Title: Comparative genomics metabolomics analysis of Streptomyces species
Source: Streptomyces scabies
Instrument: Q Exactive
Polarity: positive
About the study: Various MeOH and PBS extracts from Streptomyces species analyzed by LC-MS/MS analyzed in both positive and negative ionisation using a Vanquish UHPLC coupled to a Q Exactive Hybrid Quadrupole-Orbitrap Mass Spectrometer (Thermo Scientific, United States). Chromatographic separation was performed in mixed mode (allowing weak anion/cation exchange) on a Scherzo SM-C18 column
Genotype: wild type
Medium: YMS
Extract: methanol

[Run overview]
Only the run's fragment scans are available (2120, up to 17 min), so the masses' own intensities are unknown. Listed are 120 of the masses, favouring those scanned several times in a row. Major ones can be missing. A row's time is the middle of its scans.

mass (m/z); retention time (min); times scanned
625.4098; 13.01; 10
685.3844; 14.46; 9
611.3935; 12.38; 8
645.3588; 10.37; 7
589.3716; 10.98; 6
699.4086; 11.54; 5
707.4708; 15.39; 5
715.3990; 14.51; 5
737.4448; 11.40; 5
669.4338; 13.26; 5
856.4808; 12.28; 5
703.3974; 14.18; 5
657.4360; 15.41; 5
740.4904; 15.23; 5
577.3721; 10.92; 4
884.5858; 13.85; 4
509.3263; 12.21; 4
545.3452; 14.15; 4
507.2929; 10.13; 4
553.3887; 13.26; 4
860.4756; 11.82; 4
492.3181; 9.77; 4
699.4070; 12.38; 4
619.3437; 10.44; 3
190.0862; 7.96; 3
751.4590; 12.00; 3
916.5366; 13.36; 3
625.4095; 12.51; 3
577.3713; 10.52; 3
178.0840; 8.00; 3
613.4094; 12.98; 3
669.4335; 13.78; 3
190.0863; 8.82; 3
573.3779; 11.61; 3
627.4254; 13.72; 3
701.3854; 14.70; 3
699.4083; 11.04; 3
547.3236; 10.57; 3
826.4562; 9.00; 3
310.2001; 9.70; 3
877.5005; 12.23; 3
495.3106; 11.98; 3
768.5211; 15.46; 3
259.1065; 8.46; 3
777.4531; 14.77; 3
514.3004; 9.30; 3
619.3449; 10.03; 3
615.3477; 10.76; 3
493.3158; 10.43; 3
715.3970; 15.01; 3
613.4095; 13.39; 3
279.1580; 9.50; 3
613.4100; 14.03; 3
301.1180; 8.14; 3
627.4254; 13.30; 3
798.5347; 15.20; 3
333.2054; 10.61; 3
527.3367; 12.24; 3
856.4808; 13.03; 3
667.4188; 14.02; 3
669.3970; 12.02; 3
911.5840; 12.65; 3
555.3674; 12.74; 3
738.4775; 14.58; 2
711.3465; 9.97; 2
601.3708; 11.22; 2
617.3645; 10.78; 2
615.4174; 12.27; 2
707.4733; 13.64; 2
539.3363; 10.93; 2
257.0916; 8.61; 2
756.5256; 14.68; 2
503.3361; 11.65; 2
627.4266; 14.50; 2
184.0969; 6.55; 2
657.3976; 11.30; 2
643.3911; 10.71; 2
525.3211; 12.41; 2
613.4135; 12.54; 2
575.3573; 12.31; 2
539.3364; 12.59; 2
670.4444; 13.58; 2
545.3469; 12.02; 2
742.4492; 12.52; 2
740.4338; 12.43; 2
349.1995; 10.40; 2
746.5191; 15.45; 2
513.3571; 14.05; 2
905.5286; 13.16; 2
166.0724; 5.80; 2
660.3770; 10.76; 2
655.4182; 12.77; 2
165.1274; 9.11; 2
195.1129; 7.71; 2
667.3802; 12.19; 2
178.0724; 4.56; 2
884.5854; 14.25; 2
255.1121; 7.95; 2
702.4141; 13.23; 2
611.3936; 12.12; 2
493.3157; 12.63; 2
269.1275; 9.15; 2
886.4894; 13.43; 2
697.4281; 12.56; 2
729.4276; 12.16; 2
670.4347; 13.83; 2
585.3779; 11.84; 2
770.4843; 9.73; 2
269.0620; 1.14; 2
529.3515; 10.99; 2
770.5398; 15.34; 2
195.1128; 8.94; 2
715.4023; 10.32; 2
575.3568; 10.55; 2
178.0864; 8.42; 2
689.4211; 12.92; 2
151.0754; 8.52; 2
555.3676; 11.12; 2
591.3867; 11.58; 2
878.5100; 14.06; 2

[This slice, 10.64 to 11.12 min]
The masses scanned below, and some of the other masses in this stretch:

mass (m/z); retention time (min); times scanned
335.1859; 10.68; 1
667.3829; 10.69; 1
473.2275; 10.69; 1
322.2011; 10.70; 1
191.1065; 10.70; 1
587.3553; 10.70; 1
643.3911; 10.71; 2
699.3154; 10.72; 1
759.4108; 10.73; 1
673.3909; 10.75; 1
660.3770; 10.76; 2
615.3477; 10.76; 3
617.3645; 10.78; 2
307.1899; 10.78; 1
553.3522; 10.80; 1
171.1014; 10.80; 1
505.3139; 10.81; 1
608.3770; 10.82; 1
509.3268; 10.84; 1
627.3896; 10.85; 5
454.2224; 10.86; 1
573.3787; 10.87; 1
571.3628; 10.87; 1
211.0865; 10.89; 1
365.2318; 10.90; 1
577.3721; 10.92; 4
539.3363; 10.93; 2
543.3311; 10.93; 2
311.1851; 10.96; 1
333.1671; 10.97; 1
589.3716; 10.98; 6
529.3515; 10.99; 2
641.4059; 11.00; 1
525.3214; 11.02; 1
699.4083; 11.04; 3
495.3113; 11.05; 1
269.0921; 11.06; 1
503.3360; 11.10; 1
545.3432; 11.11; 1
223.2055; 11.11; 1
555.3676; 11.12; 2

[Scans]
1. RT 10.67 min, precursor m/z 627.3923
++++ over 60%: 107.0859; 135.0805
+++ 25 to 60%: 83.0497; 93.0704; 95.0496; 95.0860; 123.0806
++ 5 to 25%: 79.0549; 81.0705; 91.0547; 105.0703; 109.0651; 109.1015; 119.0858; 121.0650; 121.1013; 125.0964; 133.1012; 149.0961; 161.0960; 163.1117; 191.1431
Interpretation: Formula candidates: C34H59O8S+, score 0.10. Fragments with one fitting formula: 163.1117 C11H15O+, 161.0960 C11H13O+, 149.0961 C10H13O+, 135.0805 C9H11O+, 133.1012 C10H13+, 125.0964 C8H13O+, 123.0806 C8H11O+, 121.1013 C9H13+, 121.0650 C8H9O+, 119.0858 C9H11+, 109.1015 C8H13+, 109.0651 C7H9O+, 107.0859 C8H11+, 105.0703 C8H9+, 95.0860 C7H11+, 95.0496 C6H7O+, 93.0704 C7H9+, 91.0547 C7H7+, 83.0497 C5H7O+, 81.0705 C6H9+. Often a marker: 91.0547 (benzyl or tropylium); isomers are possible.

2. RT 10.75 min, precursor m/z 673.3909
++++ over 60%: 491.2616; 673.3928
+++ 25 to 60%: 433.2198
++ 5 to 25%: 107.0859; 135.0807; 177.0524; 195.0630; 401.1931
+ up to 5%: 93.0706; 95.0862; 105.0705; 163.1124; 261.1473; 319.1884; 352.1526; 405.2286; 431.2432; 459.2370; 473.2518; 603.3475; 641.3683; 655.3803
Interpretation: Formula candidates: C36H58NaO10+, score 0.16. Fragments with one fitting formula: 163.1124 C11H15O+, 135.0807 C9H11O+, 107.0859 C8H11+.

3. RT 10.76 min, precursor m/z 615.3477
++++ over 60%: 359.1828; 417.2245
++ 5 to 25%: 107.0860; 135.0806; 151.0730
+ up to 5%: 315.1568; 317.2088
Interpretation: Fragments with one fitting formula: 135.0806 C9H11O+, 107.0860 C8H11+.

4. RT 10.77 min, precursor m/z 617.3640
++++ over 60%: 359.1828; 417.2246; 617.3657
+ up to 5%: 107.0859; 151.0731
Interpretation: Tentative composition C33H54NaO9+. Estimated probability 0.59.
Peak assignments: m/z 107.0859 C8H11+ | m/z 151.0731 C7H12NaO2+ | m/z 359.1828 C19H28NaO5+ | m/z 417.2246 C22H34NaO6+ | m/z 617.3657 C33H54NaO9+ precursor

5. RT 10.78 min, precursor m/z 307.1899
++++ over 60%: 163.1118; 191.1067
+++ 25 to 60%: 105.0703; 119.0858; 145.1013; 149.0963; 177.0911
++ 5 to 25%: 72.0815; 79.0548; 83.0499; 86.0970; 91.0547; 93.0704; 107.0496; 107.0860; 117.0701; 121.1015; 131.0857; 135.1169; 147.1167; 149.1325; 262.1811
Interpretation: Fragments with one fitting formula: 163.1118 C11H15O+, 149.1325 C11H17+, 149.0963 C10H13O+, 147.1167 C11H15+, 145.1013 C11H13+, 135.1169 C10H15+, 131.0857 C10H11+, 121.1015 C9H13+, 119.0858 C9H11+, 117.0701 C9H9+, 107.0860 C8H11+, 107.0496 C7H7O+, 105.0703 C8H9+, 93.0704 C7H9+, 91.0547 C7H7+, 86.0970 C5H12N+, 79.0548 C6H7+. Often a marker: 91.0547 (benzyl or tropylium); isomers are possible.

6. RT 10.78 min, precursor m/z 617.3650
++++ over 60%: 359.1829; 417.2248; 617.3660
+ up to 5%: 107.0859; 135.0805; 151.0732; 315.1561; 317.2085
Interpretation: Tentative composition C33H54NaO9+. Estimated probability 0.59.
Peak assignments: m/z 107.0859 C8H11+ | m/z 135.0805 C9H11O+ | m/z 151.0732 C7H12NaO2+ | m/z 317.2085 C18H30NaO3+ | m/z 359.1829 C19H28NaO5+ | m/z 417.2248 C22H34NaO6+ | m/z 617.3660 C33H54NaO9+ precursor

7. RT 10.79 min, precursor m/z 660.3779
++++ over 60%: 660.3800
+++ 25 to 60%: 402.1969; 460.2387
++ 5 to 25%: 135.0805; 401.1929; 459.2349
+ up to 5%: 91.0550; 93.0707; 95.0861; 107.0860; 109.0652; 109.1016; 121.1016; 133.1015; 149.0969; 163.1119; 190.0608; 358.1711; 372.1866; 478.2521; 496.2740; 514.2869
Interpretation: Fragments with one fitting formula: 163.1119 C11H15O+, 135.0805 C9H11O+, 133.1015 C10H13+, 121.1016 C9H13+, 109.0652 C7H9O+, 107.0860 C8H11+.

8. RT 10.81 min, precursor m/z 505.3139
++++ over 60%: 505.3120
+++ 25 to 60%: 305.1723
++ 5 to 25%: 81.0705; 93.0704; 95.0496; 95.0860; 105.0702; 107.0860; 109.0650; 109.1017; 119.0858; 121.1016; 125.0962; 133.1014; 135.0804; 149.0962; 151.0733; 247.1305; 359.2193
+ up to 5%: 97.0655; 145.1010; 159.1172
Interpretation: C27H46NaO7+; most likely C27H46O7 as [M+Na]+. No structure assigned. A better scan would help confirm this. Estimated probability 0.77.
Peak assignments: m/z 81.0705 C6H9+ | m/z 93.0704 C7H9+ | m/z 95.0496 C6H7O+ | m/z 95.0860 C7H11+ | m/z 97.0655 C6H9O+ | m/z 105.0702 C8H9+ | m/z 107.0860 C8H11+ | m/z 109.0650 C7H9O+ | m/z 109.1017 C8H13+ | m/z 119.0858 C9H11+ | m/z 121.1016 C9H13+ | m/z 125.0962 C8H13O+ | m/z 133.1014 C10H13+ | m/z 135.0804 C9H11O+ | m/z 145.1010 C11H13+ | m/z 149.0962 C10H13O+ | m/z 151.0733 C7H12NaO2+ | m/z 159.1172 C12H15+ | m/z 247.1305 C13H20NaO3+ | m/z 305.1723 C16H26NaO4+ | m/z 359.2193 C20H32NaO4+ | m/z 505.3120 C27H46NaO7+ precursor

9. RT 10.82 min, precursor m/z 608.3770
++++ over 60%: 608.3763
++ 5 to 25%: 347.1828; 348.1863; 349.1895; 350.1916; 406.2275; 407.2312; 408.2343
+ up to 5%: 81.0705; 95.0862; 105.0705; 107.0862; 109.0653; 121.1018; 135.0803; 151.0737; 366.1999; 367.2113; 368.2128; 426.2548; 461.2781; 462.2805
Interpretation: Fragments with one fitting formula: 135.0803 C9H11O+, 121.1018 C9H13+, 109.0653 C7H9O+, 107.0862 C8H11+, 105.0705 C8H9+.

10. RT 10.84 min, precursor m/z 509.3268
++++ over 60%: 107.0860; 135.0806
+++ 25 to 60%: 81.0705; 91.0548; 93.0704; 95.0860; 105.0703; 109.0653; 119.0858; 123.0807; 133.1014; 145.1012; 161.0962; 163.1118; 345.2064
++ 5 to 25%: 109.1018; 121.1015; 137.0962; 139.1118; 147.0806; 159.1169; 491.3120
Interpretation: Tentative composition C32H45O5+. Estimated probability 0.79.
Peak assignments: m/z 81.0705 C6H9+ | m/z 91.0548 C7H7+ | m/z 93.0704 C7H9+ | m/z 95.0860 C7H11+ | m/z 105.0703 C8H9+ | m/z 107.0860 C8H11+ | m/z 109.0653 C7H9O+ | m/z 109.1018 C8H13+ | m/z 119.0858 C9H11+ | m/z 121.1015 C9H13+ | m/z 123.0807 C8H11O+ | m/z 133.1014 C10H13+ | m/z 135.0806 C9H11O+ | m/z 137.0962 C9H13O+ | m/z 139.1118 C9H15O+ | m/z 145.1012 C11H13+ | m/z 147.0806 C10H11O+ | m/z 159.1169 C12H15+ | m/z 161.0962 C11H13O+ | m/z 163.1118 C11H15O+ | m/z 345.2064 C21H29O4+

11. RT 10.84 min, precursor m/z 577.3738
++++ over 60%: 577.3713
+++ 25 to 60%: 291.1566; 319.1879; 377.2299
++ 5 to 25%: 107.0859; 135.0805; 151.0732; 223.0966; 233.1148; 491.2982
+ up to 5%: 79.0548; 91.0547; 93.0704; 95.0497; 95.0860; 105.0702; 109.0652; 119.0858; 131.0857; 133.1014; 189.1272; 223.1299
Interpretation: Fragments with one fitting formula: 135.0805 C9H11O+, 133.1014 C10H13+, 131.0857 C10H11+, 119.0858 C9H11+, 109.0652 C7H9O+, 107.0859 C8H11+, 105.0702 C8H9+, 95.0860 C7H11+, 95.0497 C6H7O+, 93.0704 C7H9+, 91.0547 C7H7+, 79.0548 C6H7+.

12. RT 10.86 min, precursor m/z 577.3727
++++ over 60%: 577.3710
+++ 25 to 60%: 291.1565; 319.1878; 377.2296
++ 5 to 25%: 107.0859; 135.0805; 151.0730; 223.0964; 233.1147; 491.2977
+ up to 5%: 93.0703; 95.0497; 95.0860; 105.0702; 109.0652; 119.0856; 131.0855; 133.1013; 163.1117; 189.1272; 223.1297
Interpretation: Fragments with one fitting formula: 135.0805 C9H11O+, 133.1013 C10H13+, 131.0855 C10H11+, 119.0856 C9H11+, 107.0859 C8H11+, 105.0702 C8H9+, 95.0497 C6H7O+, 93.0703 C7H9+.

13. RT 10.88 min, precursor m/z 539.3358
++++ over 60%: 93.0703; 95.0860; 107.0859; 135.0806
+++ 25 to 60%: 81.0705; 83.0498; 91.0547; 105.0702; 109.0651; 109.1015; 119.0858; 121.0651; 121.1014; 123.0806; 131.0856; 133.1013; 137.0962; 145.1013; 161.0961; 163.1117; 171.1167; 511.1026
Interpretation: Tentative composition C33H47O6+. Estimated probability 0.79.
Peak assignments: m/z 81.0705 C6H9+ | m/z 83.0498 C5H7O+ | m/z 91.0547 C7H7+ | m/z 93.0703 C7H9+ | m/z 95.0860 C7H11+ | m/z 105.0702 C8H9+ | m/z 107.0859 C8H11+ | m/z 109.0651 C7H9O+ | m/z 109.1015 C8H13+ | m/z 119.0858 C9H11+ | m/z 121.0651 C8H9O+ | m/z 121.1014 C9H13+ | m/z 123.0806 C8H11O+ | m/z 131.0856 C10H11+ | m/z 133.1013 C10H13+ | m/z 135.0806 C9H11O+ | m/z 137.0962 C9H13O+ | m/z 145.1013 C11H13+ | m/z 161.0961 C11H13O+ | m/z 163.1117 C11H15O+ | m/z 171.1167 C13H15+

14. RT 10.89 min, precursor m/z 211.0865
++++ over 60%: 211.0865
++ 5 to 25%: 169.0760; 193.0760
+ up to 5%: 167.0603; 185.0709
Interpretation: Likely 1-acetyl beta carboline, CC(=O)c1nccc2c1[nH]c1ccccc12 (C13H10N2O, [M+H]+). Estimated probability 0.74.
Peak assignments: m/z 167.0603 C11H7N2+ (loss of C2H4O) | m/z 169.0760 C11H9N2+ (loss of C2H2O) | m/z 185.0709 C11H9N2O+ (loss of C2H2) | m/z 193.0760 C13H9N2+ (loss of H2O) | m/z 211.0865 C13H11N2O+ precursor
Ranked candidates for C13H10N2O [M+H]+: 1-acetyl beta carboline, CC(=O)c1nccc2c1[nH]c1ccccc12 0.74 | 1-(9H-pyrido[3,4-b]indol-4-yl)ethanone, CC(=O)c1cncc2[nH]c3ccccc3c12 0.05 | something else 0.21

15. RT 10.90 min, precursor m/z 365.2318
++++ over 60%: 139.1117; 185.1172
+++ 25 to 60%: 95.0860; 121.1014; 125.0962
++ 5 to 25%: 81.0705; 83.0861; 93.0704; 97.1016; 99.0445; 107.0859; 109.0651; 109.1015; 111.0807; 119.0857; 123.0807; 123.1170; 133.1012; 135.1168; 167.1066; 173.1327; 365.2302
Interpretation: Tentative composition C21H33O5+. A better scan would help confirm this. Estimated probability 0.80.
Peak assignments: m/z 81.0705 C6H9+ | m/z 83.0861 C6H11+ | m/z 93.0704 C7H9+ | m/z 95.0860 C7H11+ | m/z 97.1016 C7H13+ | m/z 99.0445 C5H7O2+ | m/z 107.0859 C8H11+ | m/z 109.0651 C7H9O+ | m/z 109.1015 C8H13+ | m/z 111.0807 C7H11O+ | m/z 119.0857 C9H11+ | m/z 121.1014 C9H13+ | m/z 123.0807 C8H11O+ | m/z 123.1170 C9H15+ | m/z 125.0962 C8H13O+ | m/z 133.1012 C10H13+ | m/z 135.1168 C10H15+ | m/z 139.1117 C9H15O+ | m/z 167.1066 C10H15O2+ | m/z 173.1327 C13H17+ | m/z 185.1172 C10H17O3+ | m/z 365.2302 C21H33O5+ precursor

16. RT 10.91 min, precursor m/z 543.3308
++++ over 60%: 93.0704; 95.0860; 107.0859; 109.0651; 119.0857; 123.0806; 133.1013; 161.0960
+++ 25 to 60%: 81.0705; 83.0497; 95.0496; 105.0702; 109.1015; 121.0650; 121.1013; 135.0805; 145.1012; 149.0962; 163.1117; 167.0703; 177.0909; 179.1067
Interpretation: The ion is C32H47O7+. A better scan would help confirm this. Estimated probability 0.96.
Peak assignments: m/z 81.0705 C6H9+ | m/z 83.0497 C5H7O+ | m/z 93.0704 C7H9+ | m/z 95.0496 C6H7O+ | m/z 95.0860 C7H11+ | m/z 105.0702 C8H9+ | m/z 107.0859 C8H11+ | m/z 109.0651 C7H9O+ | m/z 109.1015 C8H13+ | m/z 119.0857 C9H11+ | m/z 121.0650 C8H9O+ | m/z 121.1013 C9H13+ | m/z 123.0806 C8H11O+ | m/z 133.1013 C10H13+ | m/z 135.0805 C9H11O+ | m/z 145.1012 C11H13+ | m/z 149.0962 C10H13O+ | m/z 161.0960 C11H13O+ | m/z 163.1117 C11H15O+ | m/z 167.0703 C9H11O3+ | m/z 177.0909 C11H13O2+ | m/z 179.1067 C11H15O2+

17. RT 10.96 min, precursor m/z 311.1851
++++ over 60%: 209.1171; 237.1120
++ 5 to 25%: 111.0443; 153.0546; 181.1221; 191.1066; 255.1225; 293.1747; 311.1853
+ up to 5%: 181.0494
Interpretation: C17H27O5+; most likely C17H26O5 as [M+H]+. No structure assigned. Estimated probability 0.89.
Peak assignments: m/z 111.0443 C6H7O2+ | m/z 153.0546 C8H9O3+ | m/z 181.0494 C9H9O4+ | m/z 181.1221 C11H17O2+ | m/z 191.1066 C12H15O2+ | m/z 209.1171 C12H17O3+ | m/z 237.1120 C13H17O4+ (loss of C4H10O) | m/z 255.1225 C13H19O5+ (loss of C4H8) | m/z 293.1747 C17H25O4+ (loss of H2O) | m/z 311.1853 C17H27O5+ precursor

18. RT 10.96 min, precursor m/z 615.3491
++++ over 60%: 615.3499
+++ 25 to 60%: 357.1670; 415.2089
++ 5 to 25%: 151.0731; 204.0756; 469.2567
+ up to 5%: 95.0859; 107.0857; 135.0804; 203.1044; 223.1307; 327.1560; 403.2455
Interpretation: C33H52NaO9+; most likely C33H52O9 as [M+Na]+. No structure assigned. Estimated probability 0.79.
Peak assignments: m/z 95.0859 C7H11+ | m/z 107.0857 C8H11+ | m/z 135.0804 C9H11O+ | m/z 151.0731 C7H12NaO2+ | m/z 203.1044 C11H16NaO2+ | m/z 204.0756 C10H13NaO3+• | m/z 223.1307 C11H20NaO3+ | m/z 357.1670 C19H26NaO5+ | m/z 403.2455 C22H36NaO5+ | m/z 415.2089 C22H32NaO6+ | m/z 469.2567 C26H38NaO6+ | m/z 615.3499 C33H52NaO9+ precursor

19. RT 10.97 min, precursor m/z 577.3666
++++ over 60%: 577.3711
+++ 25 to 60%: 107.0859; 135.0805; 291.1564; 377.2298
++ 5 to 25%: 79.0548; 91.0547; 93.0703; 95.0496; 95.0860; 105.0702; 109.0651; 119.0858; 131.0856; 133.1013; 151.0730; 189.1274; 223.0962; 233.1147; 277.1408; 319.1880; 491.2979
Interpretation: Fragments with one fitting formula: 135.0805 C9H11O+, 133.1013 C10H13+, 131.0856 C10H11+, 119.0858 C9H11+, 109.0651 C7H9O+, 107.0859 C8H11+, 105.0702 C8H9+, 95.0860 C7H11+, 95.0496 C6H7O+, 93.0703 C7H9+, 91.0547 C7H7+, 79.0548 C6H7+. Often a marker: 91.0547 (benzyl or tropylium); isomers are possible.

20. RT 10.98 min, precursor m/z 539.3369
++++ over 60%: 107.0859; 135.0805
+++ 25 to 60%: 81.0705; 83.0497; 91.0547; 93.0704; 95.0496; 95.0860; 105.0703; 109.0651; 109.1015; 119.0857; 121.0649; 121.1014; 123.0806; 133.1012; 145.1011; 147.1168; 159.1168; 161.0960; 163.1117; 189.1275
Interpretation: Tentative composition C33H47O6+. Estimated probability 0.79.
Peak assignments: m/z 81.0705 C6H9+ | m/z 83.0497 C5H7O+ | m/z 91.0547 C7H7+ | m/z 93.0704 C7H9+ | m/z 95.0496 C6H7O+ | m/z 95.0860 C7H11+ | m/z 105.0703 C8H9+ | m/z 107.0859 C8H11+ | m/z 109.0651 C7H9O+ | m/z 109.1015 C8H13+ | m/z 119.0857 C9H11+ | m/z 121.0649 C8H9O+ | m/z 121.1014 C9H13+ | m/z 123.0806 C8H11O+ | m/z 133.1012 C10H13+ | m/z 135.0805 C9H11O+ | m/z 145.1011 C11H13+ | m/z 147.1168 C11H15+ | m/z 159.1168 C12H15+ | m/z 161.0960 C11H13O+ | m/z 163.1117 C11H15O+ | m/z 189.1275 C13H17O+

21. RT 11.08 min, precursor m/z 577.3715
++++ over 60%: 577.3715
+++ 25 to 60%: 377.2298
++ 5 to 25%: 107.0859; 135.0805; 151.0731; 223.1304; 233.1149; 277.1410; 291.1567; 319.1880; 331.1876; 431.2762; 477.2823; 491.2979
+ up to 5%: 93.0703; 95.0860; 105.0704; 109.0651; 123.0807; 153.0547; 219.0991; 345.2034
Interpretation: Fragments with one fitting formula: 153.0547 C8H9O3+, 135.0805 C9H11O+, 123.0807 C8H11O+, 109.0651 C7H9O+, 107.0859 C8H11+, 105.0704 C8H9+, 95.0860 C7H11+, 93.0703 C7H9+.

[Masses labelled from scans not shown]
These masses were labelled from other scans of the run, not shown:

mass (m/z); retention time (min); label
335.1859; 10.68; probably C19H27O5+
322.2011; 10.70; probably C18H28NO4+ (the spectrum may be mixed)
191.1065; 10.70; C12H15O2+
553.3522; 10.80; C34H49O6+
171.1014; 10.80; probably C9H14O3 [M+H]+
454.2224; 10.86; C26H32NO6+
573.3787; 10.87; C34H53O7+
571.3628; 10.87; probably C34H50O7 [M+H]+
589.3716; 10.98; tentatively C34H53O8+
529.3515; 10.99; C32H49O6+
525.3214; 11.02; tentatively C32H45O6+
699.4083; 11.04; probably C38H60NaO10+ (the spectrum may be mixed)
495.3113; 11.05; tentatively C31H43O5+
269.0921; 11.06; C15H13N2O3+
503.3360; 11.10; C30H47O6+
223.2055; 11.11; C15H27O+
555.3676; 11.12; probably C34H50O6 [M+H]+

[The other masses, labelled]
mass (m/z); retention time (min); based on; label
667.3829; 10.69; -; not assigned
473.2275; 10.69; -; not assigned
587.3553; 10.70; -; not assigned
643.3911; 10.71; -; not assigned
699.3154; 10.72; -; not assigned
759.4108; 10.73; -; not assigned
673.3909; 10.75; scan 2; not assigned
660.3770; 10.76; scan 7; not assigned
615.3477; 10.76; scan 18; probably C33H52O9 [M+Na]+
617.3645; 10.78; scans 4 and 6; tentatively C33H54NaO9+
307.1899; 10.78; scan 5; not assigned
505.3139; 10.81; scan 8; probably C27H46O7 [M+Na]+
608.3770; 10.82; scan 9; not assigned
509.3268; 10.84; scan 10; tentatively C32H45O5+
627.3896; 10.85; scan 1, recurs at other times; not assigned (perhaps background, or a peak's tail)
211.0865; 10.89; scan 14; likely 1-acetyl beta carboline, C13H10N2O [M+H]+
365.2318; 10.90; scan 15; tentatively C21H33O5+
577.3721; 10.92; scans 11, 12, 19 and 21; not assigned
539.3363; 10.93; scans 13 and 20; tentatively C33H47O6+
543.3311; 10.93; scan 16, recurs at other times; probably C32H47O7+ (perhaps background, or a peak's tail)
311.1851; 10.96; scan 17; probably C17H26O5 [M+H]+
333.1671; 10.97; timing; probably [M+Na]+ of the molecule that gives 311.1851 (C17H26O5)
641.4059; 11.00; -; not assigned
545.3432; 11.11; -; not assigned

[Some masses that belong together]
- At 10.96 min, 2 masses probably come from one molecule, C17H26O5: 311.1851 [M+H]+ and 333.1671 [M+Na]+.